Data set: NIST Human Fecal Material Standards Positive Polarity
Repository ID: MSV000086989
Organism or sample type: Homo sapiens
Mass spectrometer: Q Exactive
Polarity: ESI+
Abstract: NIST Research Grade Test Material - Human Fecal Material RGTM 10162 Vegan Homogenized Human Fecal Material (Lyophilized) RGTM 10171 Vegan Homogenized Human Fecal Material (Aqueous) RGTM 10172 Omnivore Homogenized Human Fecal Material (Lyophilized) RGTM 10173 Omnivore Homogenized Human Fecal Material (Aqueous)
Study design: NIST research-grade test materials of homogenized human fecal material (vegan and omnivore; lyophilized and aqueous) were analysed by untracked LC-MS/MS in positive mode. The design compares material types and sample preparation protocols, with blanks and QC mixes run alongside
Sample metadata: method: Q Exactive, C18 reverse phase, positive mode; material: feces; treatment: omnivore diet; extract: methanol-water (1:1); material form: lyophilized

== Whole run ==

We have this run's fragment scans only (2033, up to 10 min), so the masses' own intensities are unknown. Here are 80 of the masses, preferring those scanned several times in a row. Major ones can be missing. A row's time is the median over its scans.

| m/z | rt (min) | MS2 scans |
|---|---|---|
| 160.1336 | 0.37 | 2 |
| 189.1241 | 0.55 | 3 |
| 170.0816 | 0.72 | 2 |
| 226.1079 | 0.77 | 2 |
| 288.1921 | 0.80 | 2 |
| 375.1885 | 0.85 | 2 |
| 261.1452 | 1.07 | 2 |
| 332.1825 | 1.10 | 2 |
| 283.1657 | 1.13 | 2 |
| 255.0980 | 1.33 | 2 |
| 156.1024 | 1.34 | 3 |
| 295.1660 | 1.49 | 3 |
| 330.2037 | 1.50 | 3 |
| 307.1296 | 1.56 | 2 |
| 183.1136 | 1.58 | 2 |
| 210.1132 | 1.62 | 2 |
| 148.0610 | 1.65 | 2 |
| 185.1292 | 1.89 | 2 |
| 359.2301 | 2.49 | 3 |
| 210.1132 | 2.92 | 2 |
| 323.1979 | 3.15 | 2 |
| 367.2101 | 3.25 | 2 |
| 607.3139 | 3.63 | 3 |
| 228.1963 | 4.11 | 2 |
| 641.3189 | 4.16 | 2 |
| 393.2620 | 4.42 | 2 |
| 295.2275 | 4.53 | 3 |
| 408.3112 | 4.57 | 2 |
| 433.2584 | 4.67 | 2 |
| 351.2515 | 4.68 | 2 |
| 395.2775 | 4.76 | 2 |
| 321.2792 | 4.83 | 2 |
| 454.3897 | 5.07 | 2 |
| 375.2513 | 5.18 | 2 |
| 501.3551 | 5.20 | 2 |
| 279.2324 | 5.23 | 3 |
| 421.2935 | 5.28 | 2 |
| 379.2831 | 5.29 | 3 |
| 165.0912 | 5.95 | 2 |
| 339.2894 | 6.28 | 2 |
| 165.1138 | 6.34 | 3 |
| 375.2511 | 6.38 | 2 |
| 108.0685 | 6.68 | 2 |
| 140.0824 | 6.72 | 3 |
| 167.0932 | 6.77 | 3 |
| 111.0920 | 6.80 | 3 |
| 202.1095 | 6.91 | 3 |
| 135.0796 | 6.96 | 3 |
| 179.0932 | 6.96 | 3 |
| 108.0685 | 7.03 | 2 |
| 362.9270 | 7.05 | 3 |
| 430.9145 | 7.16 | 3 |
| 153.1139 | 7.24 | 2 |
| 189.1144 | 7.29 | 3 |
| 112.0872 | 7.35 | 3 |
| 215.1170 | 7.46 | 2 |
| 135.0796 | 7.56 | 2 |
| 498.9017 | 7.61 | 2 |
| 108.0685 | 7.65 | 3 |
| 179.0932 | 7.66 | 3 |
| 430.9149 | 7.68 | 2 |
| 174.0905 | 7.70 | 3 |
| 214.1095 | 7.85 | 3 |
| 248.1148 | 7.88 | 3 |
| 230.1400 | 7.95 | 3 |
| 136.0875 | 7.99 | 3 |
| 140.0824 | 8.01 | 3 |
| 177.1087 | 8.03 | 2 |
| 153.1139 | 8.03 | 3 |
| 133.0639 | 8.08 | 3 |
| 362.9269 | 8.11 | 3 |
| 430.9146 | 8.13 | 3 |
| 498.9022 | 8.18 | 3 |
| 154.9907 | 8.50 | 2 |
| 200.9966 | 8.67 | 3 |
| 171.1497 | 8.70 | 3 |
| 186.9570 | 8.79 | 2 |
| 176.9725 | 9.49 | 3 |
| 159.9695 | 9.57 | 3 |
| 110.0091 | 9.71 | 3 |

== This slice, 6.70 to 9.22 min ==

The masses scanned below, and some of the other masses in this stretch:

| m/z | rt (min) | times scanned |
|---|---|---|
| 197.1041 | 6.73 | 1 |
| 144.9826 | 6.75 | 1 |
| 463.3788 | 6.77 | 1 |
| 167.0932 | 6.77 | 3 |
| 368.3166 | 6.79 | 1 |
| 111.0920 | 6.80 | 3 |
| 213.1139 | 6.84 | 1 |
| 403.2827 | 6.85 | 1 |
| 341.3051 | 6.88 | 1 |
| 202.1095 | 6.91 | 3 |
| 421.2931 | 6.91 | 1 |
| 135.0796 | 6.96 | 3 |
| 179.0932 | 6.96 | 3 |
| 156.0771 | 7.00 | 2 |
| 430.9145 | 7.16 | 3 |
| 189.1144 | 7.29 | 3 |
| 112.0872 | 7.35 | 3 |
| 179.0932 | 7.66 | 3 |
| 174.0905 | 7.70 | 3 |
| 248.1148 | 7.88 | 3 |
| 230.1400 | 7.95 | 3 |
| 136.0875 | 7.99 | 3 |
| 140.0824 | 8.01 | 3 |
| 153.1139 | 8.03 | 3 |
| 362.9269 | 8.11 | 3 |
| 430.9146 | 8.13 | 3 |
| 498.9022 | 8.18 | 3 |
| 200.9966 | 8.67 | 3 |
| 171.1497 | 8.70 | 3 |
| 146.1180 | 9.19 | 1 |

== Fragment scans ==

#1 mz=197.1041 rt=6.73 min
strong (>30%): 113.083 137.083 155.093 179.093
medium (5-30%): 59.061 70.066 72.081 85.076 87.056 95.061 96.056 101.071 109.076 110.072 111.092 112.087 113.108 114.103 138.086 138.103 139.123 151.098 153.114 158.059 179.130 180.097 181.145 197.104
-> Ion C8H13N4O2+, likely [M+H]+ of C8H12N4O2; structure open. Estimated probability 0.87.

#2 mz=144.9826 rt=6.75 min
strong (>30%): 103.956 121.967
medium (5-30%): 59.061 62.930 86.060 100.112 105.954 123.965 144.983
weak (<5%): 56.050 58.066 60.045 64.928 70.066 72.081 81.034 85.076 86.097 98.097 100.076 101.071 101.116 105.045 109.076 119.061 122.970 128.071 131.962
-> Likely inorganic or metal-containing ion. Estimated probability 0.80.

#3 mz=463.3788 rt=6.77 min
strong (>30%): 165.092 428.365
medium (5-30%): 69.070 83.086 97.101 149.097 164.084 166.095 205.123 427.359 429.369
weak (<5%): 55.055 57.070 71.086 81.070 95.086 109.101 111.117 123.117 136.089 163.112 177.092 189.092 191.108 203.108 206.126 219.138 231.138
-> Tentatively Cc1c(C)c2c(c(C)c1O)CCC(C)(CCCC(C)CCCC(C)(O)CCCC(C)(C)O)O2 or a related isomer (C29H50O4, [M+H]+). Estimated probability 0.51.
Ranked candidates for C29H50O4 [M+H]+:
- Cc1c(C)c2c(c(C)c1O)CCC(C)(CCCC(C)CCCC(C)(O)CCCC(C)(C)O)O2 14%
- Cc1c(C)c2c(c(C)c1O)CCC(C)(CCCC(C)CC(O)CC(C)CCCC(C)(C)O)O2 5%
- none of these 81%

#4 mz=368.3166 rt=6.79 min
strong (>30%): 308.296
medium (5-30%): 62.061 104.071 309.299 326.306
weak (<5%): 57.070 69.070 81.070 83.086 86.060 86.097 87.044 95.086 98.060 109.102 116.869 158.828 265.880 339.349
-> Tentatively 2-[[(Z)-octadec-9-enoyl]amino]ethyl acetate, CCCCCCCCC=CCCCCCCCC(=O)NCCOC(C)=O or a related isomer (C22H41NO3, [M+H]+). Estimated probability 0.62.

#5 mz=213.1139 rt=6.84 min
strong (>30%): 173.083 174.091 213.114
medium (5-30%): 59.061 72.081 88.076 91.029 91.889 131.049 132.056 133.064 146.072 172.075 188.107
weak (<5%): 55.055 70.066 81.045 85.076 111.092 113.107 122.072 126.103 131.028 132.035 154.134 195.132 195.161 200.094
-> Best ion formula, uncertain: C12H13N4+. Estimated probability 0.54.

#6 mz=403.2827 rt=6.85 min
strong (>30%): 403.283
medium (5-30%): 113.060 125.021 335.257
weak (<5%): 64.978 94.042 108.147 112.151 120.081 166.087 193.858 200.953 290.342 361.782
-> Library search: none. Formula: undetermined. Small ions: 120.081 C8H10N+, 113.060 C6H9O2+. Often a marker: 120.081 (phenylalanine immonium); isomers are possible.

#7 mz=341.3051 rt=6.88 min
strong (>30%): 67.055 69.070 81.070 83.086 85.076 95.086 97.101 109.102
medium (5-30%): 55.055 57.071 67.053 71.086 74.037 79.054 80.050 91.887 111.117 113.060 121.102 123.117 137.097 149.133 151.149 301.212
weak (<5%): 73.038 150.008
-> Best ion formula, uncertain: C21H41O3+. Estimated probability 0.83.

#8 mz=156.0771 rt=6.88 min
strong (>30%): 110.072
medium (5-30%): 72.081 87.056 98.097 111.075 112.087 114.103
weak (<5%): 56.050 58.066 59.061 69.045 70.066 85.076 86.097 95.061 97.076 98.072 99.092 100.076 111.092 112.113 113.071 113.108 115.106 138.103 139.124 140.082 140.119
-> Tentatively histidine, NC(Cc1c[nH]cn1)C(=O)O (C6H9N3O2, [M+H]+). Estimated probability 0.63.
Ranked candidates for C6H9N3O2 [M+H]+:
- histidine, NC(Cc1c[nH]cn1)C(=O)O 63%
- none of these 37%

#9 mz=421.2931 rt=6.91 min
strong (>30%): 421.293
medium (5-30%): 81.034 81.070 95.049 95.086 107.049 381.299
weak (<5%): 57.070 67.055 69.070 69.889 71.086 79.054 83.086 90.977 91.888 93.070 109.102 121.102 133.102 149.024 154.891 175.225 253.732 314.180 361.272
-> Best ion formula, uncertain: C23H42NaO5+. Estimated probability 0.63.

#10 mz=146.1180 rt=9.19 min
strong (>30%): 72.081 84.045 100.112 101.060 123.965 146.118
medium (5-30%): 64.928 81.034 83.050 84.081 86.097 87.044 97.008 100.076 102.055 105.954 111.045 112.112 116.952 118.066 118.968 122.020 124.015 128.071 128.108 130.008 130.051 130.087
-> Composition C7H16NO2+; not identified further. Estimated probability 0.97.

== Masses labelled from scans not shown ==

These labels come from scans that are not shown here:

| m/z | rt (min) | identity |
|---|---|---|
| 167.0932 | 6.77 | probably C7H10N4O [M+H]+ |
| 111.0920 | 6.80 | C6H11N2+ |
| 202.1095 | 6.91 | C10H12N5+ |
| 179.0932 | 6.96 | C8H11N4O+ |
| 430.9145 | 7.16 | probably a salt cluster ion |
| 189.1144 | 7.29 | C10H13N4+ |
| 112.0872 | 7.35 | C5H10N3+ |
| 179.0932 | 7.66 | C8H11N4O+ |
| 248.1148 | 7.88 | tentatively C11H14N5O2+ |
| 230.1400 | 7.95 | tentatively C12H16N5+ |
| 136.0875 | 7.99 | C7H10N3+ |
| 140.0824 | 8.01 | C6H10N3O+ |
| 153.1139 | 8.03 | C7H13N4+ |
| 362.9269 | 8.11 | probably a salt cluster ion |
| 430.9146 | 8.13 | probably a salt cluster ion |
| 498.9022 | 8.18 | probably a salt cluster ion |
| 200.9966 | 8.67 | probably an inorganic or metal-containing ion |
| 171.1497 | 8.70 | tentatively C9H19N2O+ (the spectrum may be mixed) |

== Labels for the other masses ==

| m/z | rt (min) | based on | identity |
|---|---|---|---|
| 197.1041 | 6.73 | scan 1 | probably C8H12N4O2 [M+H]+ |
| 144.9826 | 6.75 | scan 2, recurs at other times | probably an inorganic or metal-containing ion (perhaps background, or a peak's tail) |
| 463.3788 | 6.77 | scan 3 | tentatively Cc1c(C)c2c(c(C)c1O)CCC(C)(CCCC(C)CCCC(C)(O)CCCC(C)(C)O)O2 or an isomer, C29H50O4 [M+H]+ |
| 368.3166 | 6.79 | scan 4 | tentatively 2-[[(Z)-octadec-9-enoyl]amino]ethyl acetate or an isomer, C22H41NO3 [M+H]+, usually a lab contaminant |
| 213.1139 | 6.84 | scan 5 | tentatively C12H13N4+ |
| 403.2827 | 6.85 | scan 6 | unassigned |
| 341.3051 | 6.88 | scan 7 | tentatively C21H41O3+ |
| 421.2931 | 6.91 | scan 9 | tentatively C23H42NaO5+ |
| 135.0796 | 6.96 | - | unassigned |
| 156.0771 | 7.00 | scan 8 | tentatively histidine, C6H9N3O2 [M+H]+ |
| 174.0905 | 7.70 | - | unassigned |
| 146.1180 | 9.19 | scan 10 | C7H16NO2+ |